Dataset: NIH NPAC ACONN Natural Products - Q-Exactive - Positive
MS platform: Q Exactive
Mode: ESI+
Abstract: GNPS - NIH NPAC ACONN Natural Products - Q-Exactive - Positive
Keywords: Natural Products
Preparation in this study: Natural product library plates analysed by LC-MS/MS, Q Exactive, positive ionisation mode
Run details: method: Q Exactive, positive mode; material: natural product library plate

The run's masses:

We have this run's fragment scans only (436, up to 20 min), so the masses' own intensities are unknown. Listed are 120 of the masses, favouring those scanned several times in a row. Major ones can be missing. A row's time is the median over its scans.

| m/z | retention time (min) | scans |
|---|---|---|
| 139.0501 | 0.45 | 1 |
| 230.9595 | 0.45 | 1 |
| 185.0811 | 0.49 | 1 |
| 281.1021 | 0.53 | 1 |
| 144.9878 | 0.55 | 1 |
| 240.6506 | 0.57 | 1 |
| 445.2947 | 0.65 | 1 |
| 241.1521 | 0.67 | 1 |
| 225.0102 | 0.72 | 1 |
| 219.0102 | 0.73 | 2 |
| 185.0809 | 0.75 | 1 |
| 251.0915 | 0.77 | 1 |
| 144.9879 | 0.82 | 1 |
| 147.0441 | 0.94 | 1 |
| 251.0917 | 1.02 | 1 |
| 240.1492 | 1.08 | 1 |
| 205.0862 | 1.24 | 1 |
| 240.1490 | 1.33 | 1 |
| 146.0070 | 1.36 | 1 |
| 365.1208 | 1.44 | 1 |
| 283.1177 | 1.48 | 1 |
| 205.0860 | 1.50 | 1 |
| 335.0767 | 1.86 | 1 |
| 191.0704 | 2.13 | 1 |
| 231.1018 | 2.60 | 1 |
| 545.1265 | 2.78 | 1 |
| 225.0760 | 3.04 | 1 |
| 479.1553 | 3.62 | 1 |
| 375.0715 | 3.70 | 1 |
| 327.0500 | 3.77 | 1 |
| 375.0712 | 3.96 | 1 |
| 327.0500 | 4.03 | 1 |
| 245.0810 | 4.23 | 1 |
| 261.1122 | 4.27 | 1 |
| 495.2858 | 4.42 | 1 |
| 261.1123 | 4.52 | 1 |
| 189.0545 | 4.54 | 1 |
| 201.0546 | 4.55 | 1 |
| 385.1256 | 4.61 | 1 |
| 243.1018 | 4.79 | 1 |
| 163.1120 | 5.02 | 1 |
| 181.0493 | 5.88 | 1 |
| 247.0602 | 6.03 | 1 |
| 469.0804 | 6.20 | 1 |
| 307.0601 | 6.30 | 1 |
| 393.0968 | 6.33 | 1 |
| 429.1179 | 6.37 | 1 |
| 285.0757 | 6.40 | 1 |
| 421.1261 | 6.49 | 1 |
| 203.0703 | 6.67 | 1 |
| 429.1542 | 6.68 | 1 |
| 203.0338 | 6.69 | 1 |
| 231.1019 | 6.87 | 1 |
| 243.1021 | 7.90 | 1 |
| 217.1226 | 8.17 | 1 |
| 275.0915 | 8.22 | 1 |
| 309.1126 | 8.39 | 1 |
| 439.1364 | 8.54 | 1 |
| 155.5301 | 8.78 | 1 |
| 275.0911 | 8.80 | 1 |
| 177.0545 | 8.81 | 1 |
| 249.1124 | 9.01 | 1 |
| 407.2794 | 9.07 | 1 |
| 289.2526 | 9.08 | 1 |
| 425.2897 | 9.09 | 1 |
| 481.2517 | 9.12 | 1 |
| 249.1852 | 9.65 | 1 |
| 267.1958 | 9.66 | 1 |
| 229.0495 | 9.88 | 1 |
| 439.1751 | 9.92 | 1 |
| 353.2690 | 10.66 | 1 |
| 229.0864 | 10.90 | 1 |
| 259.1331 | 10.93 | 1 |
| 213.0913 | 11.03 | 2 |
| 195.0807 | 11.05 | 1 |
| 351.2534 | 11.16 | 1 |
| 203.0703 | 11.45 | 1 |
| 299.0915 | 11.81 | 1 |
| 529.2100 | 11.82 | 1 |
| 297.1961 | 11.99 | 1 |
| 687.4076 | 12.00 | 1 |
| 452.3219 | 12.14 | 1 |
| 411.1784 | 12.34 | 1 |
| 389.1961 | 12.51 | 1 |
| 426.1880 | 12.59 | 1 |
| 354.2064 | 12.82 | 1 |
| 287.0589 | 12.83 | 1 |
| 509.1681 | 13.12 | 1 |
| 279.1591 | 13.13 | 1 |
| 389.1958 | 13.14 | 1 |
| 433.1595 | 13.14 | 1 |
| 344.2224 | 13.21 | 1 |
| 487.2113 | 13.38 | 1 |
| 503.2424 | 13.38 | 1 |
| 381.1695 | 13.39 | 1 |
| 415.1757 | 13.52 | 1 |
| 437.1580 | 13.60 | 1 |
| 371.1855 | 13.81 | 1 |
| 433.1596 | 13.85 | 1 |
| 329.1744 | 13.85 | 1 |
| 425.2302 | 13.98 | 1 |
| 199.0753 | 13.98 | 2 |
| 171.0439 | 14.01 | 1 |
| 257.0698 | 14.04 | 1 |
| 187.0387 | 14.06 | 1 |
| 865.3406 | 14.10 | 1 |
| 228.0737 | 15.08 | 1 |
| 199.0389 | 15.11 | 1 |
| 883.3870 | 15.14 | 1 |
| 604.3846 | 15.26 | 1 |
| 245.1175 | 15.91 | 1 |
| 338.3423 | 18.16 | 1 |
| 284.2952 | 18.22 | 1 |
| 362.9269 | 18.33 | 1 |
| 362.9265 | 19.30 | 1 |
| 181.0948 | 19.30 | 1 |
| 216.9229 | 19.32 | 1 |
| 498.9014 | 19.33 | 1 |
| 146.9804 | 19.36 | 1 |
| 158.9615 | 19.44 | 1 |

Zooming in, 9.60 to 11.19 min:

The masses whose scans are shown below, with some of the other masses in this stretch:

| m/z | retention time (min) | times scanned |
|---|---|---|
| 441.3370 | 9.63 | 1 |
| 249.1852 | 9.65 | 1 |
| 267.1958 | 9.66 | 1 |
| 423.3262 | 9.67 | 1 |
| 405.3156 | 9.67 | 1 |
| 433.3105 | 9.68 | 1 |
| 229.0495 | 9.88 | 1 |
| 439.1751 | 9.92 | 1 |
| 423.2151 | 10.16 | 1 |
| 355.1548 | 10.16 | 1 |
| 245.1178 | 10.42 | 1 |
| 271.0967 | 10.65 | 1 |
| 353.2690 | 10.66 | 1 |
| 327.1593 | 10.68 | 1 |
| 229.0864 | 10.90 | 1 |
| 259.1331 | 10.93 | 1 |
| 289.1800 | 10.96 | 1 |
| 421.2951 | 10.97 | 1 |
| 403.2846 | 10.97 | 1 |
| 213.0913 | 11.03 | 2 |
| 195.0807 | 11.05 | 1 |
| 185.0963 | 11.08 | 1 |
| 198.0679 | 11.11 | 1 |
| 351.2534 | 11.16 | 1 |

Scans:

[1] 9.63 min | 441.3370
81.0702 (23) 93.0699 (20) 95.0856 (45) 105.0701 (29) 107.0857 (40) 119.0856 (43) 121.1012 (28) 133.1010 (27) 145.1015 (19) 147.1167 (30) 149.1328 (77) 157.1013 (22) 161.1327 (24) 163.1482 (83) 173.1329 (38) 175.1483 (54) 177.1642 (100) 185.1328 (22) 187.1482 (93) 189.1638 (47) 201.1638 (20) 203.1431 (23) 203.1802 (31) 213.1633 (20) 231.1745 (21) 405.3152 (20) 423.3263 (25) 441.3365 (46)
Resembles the [M+H-H2O]+ spectrum of Asiatic Acid (CC1CCC2(C(=O)O)CCC3(C)C(=CCC4C5(C)CC(O)C(O)C(C)(CO)C5CCC43C)C2C1C, m/z 471.3469); the precursor differs by -CH2O. (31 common, 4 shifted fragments) That gives C29H45O3+. Treat the relationship as a lead only.
Assigned peaks: 441.3365 precursor; 423.3263 C29H43O2+; 405.3152 C29H41O+; 231.1745 C16H23O+; 213.1633 C16H21+; 203.1802 C15H23+; 201.1638 C15H21+; 189.1638 C14H21+; 187.1482 C14H19+; 177.1642 C13H21+; 175.1483 C13H19+; 173.1329 C13H17+; 163.1482 C12H19+; 161.1327 C12H17+; 157.1013 C12H13+; 149.1328 C11H17+; 147.1167 C11H15+; 145.1015 C11H13+; 133.1010 C10H13+; 121.1012 C9H13+; 119.0856 C9H11+; 107.0857 C8H11+; 105.0701 C8H9+; 95.0856 C7H11+; 93.0699 C7H9+; 81.0702 C6H9+

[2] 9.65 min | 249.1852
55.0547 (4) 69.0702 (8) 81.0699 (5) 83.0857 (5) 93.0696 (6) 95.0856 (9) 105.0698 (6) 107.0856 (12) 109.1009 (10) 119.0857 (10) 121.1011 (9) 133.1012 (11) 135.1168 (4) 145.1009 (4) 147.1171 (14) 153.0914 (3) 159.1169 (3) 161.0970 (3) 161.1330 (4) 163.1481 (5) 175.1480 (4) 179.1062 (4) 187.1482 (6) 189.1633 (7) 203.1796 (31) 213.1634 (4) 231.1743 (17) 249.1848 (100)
Composition C16H25O2+; not identified further. Estimated probability 1.00.
Assigned peaks: 249.1848 precursor; 231.1743 C16H23O+; 213.1634 C16H21+; 203.1796 C15H23+; 189.1633 C14H21+; 187.1482 C14H19+; 179.1062 C11H15O2+; 175.1480 C13H19+; 163.1481 C12H19+; 161.1330 C12H17+; 161.0970 C11H13O+; 159.1169 C12H15+; 153.0914 C9H13O2+; 147.1171 C11H15+; 145.1009 C11H13+; 135.1168 C10H15+; 133.1012 C10H13+; 121.1011 C9H13+; 119.0857 C9H11+; 109.1009 C8H13+; 107.0856 C8H11+; 105.0698 C8H9+; 95.0856 C7H11+; 93.0696 C7H9+; 83.0857 C6H11+; 81.0699 C6H9+; 69.0702 C5H9+; 55.0547 C4H7+

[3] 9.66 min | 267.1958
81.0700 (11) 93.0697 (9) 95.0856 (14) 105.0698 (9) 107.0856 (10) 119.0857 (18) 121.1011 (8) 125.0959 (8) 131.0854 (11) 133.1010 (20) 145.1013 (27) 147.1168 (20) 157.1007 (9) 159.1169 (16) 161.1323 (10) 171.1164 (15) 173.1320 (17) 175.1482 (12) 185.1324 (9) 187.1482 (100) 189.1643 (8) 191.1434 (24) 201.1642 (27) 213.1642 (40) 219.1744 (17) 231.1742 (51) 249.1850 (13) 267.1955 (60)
Level 3: related to the [M+H-H2O]+ ion of aphidicolin, CC1(CO)C(O)CCC2(C)C1CCC1CC3CC12CCC3(O)CO, with -C4H6 (-54.0470 Da). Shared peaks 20, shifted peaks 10. That gives C16H27O3+. The scaffold is a hypothesis.
Assigned peaks: 267.1955 precursor; 249.1850 C16H25O2+; 231.1742 C16H23O+; 219.1744 C15H23O+; 213.1642 C16H21+; 201.1642 C15H21+; 187.1482 C14H19+; 185.1324 C14H17+; 175.1482 C13H19+; 173.1320 C13H17+; 171.1164 C13H15+; 161.1323 C12H17+; 147.1168 C11H15+; 145.1013 C11H13+; 133.1010 C10H13+; 131.0854 C10H11+; 121.1011 C9H13+; 119.0857 C9H11+; 107.0856 C8H11+; 105.0698 C8H9+; 95.0856 C7H11+; 93.0697 C7H9+; 81.0700 C6H9+

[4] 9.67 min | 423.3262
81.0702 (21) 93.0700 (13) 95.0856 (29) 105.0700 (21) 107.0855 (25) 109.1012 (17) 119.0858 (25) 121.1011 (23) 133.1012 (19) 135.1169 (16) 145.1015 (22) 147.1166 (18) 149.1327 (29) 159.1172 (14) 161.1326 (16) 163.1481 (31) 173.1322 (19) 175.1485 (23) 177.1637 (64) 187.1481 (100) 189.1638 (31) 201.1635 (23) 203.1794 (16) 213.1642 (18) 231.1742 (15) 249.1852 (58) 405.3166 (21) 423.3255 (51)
Composition C29H43O2+; not identified further. Estimated probability 1.00.
Assigned peaks: 423.3255 precursor; 405.3166 C29H41O+; 249.1852 C16H25O2+; 231.1742 C16H23O+; 213.1642 C16H21+; 203.1794 C15H23+; 201.1635 C15H21+; 189.1638 C14H21+; 187.1481 C14H19+; 177.1637 C13H21+; 175.1485 C13H19+; 173.1322 C13H17+; 163.1481 C12H19+; 161.1326 C12H17+; 159.1172 C12H15+; 149.1327 C11H17+; 147.1166 C11H15+; 145.1015 C11H13+; 135.1169 C10H15+; 133.1012 C10H13+; 121.1011 C9H13+; 119.0858 C9H11+; 109.1012 C8H13+; 107.0855 C8H11+; 105.0700 C8H9+; 95.0856 C7H11+; 93.0700 C7H9+; 81.0702 C6H9+

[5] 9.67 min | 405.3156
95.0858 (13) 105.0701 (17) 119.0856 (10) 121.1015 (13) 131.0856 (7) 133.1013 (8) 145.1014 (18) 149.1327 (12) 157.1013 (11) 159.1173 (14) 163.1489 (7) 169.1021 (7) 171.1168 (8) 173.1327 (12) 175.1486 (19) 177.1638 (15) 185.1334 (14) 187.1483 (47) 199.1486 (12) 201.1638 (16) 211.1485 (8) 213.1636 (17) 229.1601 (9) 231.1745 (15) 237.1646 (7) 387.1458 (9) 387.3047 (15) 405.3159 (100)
Composition C29H41O+; not identified further. Estimated probability 0.93.
Assigned peaks: 405.3159 precursor; 387.3047 C29H39+; 237.1646 C18H21+; 231.1745 C16H23O+; 213.1636 C16H21+; 211.1485 C16H19+; 201.1638 C15H21+; 199.1486 C15H19+; 187.1483 C14H19+; 185.1334 C14H17+; 177.1638 C13H21+; 175.1486 C13H19+; 173.1327 C13H17+; 171.1168 C13H15+; 169.1021 C13H13+; 163.1489 C12H19+; 159.1173 C12H15+; 157.1013 C12H13+; 149.1327 C11H17+; 145.1014 C11H13+; 133.1013 C10H13+; 131.0856 C10H11+; 121.1015 C9H13+; 119.0856 C9H11+; 105.0701 C8H9+; 95.0858 C7H11+

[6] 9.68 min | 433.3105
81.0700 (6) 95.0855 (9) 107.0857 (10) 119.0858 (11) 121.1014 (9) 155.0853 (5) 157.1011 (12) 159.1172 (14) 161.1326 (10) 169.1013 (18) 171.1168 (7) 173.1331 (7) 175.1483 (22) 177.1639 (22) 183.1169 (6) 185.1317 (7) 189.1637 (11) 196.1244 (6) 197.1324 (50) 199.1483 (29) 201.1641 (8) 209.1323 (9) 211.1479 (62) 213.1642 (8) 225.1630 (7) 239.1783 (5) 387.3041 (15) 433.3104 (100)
Composition C30H41O2+; not identified further. Estimated probability 0.99.
Assigned peaks: 433.3104 precursor; 387.3041 C29H39+; 225.1630 C17H21+; 213.1642 C16H21+; 211.1479 C16H19+; 209.1323 C16H17+; 201.1641 C15H21+; 199.1483 C15H19+; 197.1324 C15H17+; 196.1244 C15H16+•; 189.1637 C14H21+; 185.1317 C14H17+; 183.1169 C14H15+; 177.1639 C13H21+; 175.1483 C13H19+; 173.1331 C13H17+; 171.1168 C13H15+; 169.1013 C13H13+; 161.1326 C12H17+; 159.1172 C12H15+; 157.1011 C12H13+; 155.0853 C12H11+; 121.1014 C9H13+; 119.0858 C9H11+; 107.0857 C8H11+; 95.0855 C7H11+; 81.0700 C6H9+

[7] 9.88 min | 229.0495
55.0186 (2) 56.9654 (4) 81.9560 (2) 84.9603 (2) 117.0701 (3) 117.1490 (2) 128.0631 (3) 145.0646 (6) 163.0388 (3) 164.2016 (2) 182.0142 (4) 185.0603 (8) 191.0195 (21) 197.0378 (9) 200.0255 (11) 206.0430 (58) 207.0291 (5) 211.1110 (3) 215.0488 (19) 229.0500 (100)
Neutral losses: CO2 to 185.0603.

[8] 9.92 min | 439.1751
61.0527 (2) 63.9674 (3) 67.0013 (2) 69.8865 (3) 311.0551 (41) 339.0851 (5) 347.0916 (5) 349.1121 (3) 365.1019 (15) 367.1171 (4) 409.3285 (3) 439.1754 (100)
Composition C25H27O7+; not identified further. Estimated probability 1.00.
Assigned peaks: 439.1754 precursor; 367.1171 C21H19O6+; 365.1019 C21H17O6+; 311.0551 C17H11O6+

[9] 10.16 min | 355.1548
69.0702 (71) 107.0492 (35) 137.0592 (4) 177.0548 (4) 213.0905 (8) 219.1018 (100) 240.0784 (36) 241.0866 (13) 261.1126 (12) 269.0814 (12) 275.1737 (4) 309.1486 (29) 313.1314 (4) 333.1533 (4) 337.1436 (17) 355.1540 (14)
Composition C21H23O5+; not identified further. Estimated probability 0.99. Class: Flavonoids.
Assigned peaks: 355.1540 precursor; 337.1436 C21H21O4+; 309.1486 C20H21O3+; 269.0814 C16H13O4+; 261.1126 C15H17O4+; 241.0866 C15H13O3+; 240.0784 C15H12O3+•; 219.1018 C13H15O3+; 213.0905 C14H13O2+; 177.0548 C10H9O3+; 137.0592 C8H9O2+; 107.0492 C7H7O+; 69.0702 C5H9+

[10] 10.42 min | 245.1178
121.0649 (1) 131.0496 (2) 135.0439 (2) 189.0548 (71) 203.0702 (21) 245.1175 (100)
C15H17O3+; most likely C15H16O3 as [M+H]+. No structure assigned. Estimated probability 0.83.
Assigned peaks: 245.1175 precursor; 203.0702 C12H11O3+; 189.0548 C11H9O3+
Possible structures for C15H16O3 [M+H]+ (probability): Osthole, COc1ccc2ccc(=O)oc2c1CC=C(C)C 0.44; C=CC(C)(C)c1c(O)oc2cccc(C)c2c1=O (in silico) 0.04; not listed 0.52

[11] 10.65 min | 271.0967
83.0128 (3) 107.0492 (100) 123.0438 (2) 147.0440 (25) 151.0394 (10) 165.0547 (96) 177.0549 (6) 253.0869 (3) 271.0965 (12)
Composition C16H15O4+; not identified further. Estimated probability 0.98.
Assigned peaks: 271.0965 precursor; 177.0549 C10H9O3+; 165.0547 C9H9O3+; 151.0394 C8H7O3+; 147.0440 C9H7O2+; 107.0492 C7H7O+

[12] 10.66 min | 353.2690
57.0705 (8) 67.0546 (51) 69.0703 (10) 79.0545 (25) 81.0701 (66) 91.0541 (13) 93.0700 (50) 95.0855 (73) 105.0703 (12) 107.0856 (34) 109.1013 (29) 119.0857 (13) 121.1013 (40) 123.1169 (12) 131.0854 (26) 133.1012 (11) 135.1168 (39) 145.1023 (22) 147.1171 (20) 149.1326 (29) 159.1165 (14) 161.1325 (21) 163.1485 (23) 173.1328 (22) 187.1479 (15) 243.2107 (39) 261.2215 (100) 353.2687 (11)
Lipid MG 18:3 (C21H36O4, [M+H]+); chains and positions are not fixed. Estimated probability 0.93.
Assigned peaks: 353.2687 precursor; 261.2215 C18H29O+; 243.2107 C18H27+; 187.1479 C14H19+; 173.1328 C13H17+; 163.1485 C12H19+; 161.1325 C12H17+; 159.1165 C12H15+; 149.1326 C11H17+; 147.1171 C11H15+; 135.1168 C10H15+; 133.1012 C10H13+; 131.0854 C10H11+; 123.1169 C9H15+; 121.1013 C9H13+; 119.0857 C9H11+; 109.1013 C8H13+; 107.0856 C8H11+; 105.0703 C8H9+; 95.0855 C7H11+; 93.0700 C7H9+; 91.0541 C7H7+; 81.0701 C6H9+; 79.0545 C6H7+; 69.0703 C5H9+; 67.0546 C5H7+; 57.0705 C4H9+

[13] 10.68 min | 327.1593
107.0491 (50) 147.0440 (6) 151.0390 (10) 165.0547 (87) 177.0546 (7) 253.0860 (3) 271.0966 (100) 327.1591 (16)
C20H23O4+; most likely C20H22O4 as [M+H]+. No structure assigned. Estimated probability 0.98.
Assigned peaks: 327.1591 precursor; 271.0966 C16H15O4+; 177.0546 C10H9O3+; 165.0547 C9H9O3+; 151.0390 C8H7O3+; 147.0440 C9H7O2+; 107.0491 C7H7O+
Possible structures for C20H22O4 [M+H]+ (probability): CC(C)=CCc1c(O)ccc(C(=O)CCc2ccc(O)cc2)c1O 0.26; not listed 0.74

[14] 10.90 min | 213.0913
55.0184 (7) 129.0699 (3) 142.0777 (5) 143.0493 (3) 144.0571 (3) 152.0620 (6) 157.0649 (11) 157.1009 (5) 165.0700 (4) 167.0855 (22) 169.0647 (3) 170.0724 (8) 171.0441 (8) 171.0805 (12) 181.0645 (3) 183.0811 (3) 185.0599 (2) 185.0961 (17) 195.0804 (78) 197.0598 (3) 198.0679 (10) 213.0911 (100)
C14H13O2+; most likely C14H12O2 as [M+H]+. No structure assigned. Estimated probability 0.71.
Assigned peaks: 213.0911 precursor; 198.0679 C13H10O2+•; 195.0804 C14H11O+; 185.0961 C13H13O+; 183.0811 C13H11O+; 181.0645 C13H9O+; 171.0805 C12H11O+; 171.0441 C11H7O2+; 169.0647 C12H9O+; 167.0855 C13H11+; 165.0700 C13H9+; 157.1009 C12H13+; 157.0649 C11H9O+; 55.0184 C3H3O+

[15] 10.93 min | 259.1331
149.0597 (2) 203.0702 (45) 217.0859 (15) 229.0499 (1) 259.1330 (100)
C16H19O3+; most likely C16H18O3 as [M+H]+. No structure assigned. Estimated probability 0.88.
Assigned peaks: 259.1330 precursor; 217.0859 C13H13O3+; 203.0702 C12H11O3+; 149.0597 C9H9O2+

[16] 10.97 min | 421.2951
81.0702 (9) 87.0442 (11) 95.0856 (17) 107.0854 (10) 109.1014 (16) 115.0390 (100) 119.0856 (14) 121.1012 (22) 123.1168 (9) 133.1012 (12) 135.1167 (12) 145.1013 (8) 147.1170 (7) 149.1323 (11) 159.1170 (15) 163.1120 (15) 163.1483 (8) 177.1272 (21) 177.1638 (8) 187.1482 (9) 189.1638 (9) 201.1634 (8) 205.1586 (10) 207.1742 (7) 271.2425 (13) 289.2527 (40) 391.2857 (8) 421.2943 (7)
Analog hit: a known compound | CC(CCOC(=O)CCC(=O)O)CCC1(C)C(C)CCC2(C)C1CC(O)C(O)C2(C)O | [M+H-2H2O]+ | delta +14.0157 | +CH2. (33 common, 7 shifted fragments) That gives C25H41O5+. Likely change: one more CH2 (methylated form or homolog). Treat the relationship as a lead only.
Assigned peaks: 421.2943 precursor; 391.2857 C24H39O4+; 289.2527 C20H33O+; 271.2425 C20H31+; 207.1742 C14H23O+; 205.1586 C14H21O+; 201.1634 C15H21+; 189.1638 C14H21+; 187.1482 C14H19+; 177.1638 C13H21+; 177.1272 C12H17O+; 163.1483 C12H19+; 163.1120 C11H15O+; 159.1170 C12H15+; 149.1323 C11H17+; 147.1170 C11H15+; 145.1013 C11H13+; 135.1167 C10H15+; 133.1012 C10H13+; 123.1168 C9H15+; 121.1012 C9H13+; 119.0856 C9H11+; 115.0390 C5H7O3+; 109.1014 C8H13+; 107.0854 C8H11+; 95.0856 C7H11+; 81.0702 C6H9+

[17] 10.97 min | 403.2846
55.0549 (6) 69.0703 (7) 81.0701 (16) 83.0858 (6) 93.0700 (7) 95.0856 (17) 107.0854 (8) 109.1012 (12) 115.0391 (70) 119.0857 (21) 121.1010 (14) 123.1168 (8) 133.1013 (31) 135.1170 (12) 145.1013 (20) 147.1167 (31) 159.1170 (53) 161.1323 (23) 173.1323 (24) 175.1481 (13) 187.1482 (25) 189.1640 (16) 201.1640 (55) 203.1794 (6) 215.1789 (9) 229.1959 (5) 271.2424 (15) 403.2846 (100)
Composition C25H39O4+; not identified further. Estimated probability 1.00. Class: Prenol lipids.
Assigned peaks: 403.2846 precursor; 271.2424 C20H31+; 229.1959 C17H25+; 215.1789 C16H23+; 203.1794 C15H23+; 201.1640 C15H21+; 189.1640 C14H21+; 187.1482 C14H19+; 175.1481 C13H19+; 173.1323 C13H17+; 161.1323 C12H17+; 159.1170 C12H15+; 147.1167 C11H15+; 145.1013 C11H13+; 135.1170 C10H15+; 133.1013 C10H13+; 123.1168 C9H15+; 121.1010 C9H13+; 119.0857 C9H11+; 115.0391 C5H7O3+; 109.1012 C8H13+; 107.0854 C8H11+; 95.0856 C7H11+; 93.0700 C7H9+; 83.0858 C6H11+; 81.0701 C6H9+; 69.0703 C5H9+; 55.0549 C4H7+

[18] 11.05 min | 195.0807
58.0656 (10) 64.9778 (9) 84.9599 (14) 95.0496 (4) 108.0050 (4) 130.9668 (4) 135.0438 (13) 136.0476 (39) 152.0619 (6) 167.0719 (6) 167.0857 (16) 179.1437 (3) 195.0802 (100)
Best ion formula, uncertain: C14H11O+. This spectrum alone may not be enough to confirm it.

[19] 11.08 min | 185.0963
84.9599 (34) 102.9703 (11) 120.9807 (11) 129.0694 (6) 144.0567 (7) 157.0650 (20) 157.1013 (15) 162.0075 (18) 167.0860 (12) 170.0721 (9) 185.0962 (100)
Composition C13H13O+; not identified further.

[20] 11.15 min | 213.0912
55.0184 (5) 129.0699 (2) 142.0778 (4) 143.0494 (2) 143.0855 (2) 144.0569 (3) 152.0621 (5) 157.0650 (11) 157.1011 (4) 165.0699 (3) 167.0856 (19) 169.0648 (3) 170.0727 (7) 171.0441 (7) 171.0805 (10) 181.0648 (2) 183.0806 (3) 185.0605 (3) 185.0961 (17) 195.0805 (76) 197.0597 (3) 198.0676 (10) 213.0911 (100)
C14H13O2+; most likely C14H12O2 as [M+H]+. No structure assigned. Estimated probability 0.72.
Assigned peaks: 213.0911 precursor; 198.0676 C13H10O2+•; 197.0597 C13H9O2+; 195.0805 C14H11O+; 185.0961 C13H13O+; 185.0605 C12H9O2+; 171.0805 C12H11O+; 171.0441 C11H7O2+; 167.0856 C13H11+; 165.0699 C13H9+; 157.1011 C12H13+; 157.0650 C11H9O+; 55.0184 C3H3O+

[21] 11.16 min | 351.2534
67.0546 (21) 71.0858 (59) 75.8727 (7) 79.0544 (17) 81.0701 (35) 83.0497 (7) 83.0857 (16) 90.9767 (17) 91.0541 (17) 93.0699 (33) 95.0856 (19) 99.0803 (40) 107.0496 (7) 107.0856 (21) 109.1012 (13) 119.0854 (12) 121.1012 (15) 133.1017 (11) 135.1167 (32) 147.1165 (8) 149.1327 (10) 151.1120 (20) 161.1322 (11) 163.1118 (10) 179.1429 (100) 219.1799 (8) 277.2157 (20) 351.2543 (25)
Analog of FA 18:3;O; mass difference +56.0262, +C3H4O. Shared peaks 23, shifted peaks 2. Ion C21H35O4+, neutral C21H34O4. The formula is firmer than the structure.
Assigned peaks: 351.2543 precursor; 277.2157 C18H29O2+; 179.1429 C12H19O+; 163.1118 C11H15O+; 161.1322 C12H17+; 151.1120 C10H15O+; 149.1327 C11H17+; 147.1165 C11H15+; 135.1167 C10H15+; 133.1017 C10H13+; 121.1012 C9H13+; 119.0854 C9H11+; 109.1012 C8H13+; 107.0856 C8H11+; 107.0496 C7H7O+; 99.0803 C6H11O+; 95.0856 C7H11+; 93.0699 C7H9+; 91.0541 C7H7+; 83.0857 C6H11+; 83.0497 C5H7O+; 81.0701 C6H9+; 79.0544 C6H7+; 71.0858 C5H11+; 67.0546 C5H7+

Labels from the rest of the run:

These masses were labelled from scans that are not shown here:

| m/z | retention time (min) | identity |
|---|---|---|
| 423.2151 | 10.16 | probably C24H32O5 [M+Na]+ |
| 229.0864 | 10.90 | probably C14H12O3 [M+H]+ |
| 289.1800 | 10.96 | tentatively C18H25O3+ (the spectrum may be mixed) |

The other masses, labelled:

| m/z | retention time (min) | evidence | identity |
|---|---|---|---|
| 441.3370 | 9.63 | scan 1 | C29H45O3+ |
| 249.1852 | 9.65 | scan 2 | C16H25O2+ |
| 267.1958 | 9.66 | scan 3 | C16H27O3+ |
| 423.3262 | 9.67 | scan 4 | C29H43O2+ |
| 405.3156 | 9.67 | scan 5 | C29H41O+ |
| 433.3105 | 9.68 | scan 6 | C30H41O2+ |
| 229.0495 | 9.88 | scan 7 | unassigned |
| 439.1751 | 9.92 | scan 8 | C25H27O7+ |
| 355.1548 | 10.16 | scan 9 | C21H23O5+ |
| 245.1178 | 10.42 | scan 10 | probably C15H16O3 [M+H]+ |
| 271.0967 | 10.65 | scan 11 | C16H15O4+ |
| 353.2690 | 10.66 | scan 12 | MG 18:3, C21H36O4 [M+H]+ |
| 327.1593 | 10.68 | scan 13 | probably C20H22O4 [M+H]+ |
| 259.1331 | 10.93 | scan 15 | probably C16H18O3 [M+H]+ |
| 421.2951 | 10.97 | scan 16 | C25H41O5+ |
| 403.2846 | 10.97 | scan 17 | C25H39O4+ |
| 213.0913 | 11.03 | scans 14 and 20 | probably C14H12O2 [M+H]+ |
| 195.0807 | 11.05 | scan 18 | tentatively C14H11O+ |
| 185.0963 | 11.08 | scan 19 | probably C13H13O+ |
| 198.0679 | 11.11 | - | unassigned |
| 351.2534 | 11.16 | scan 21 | C21H35O4+ |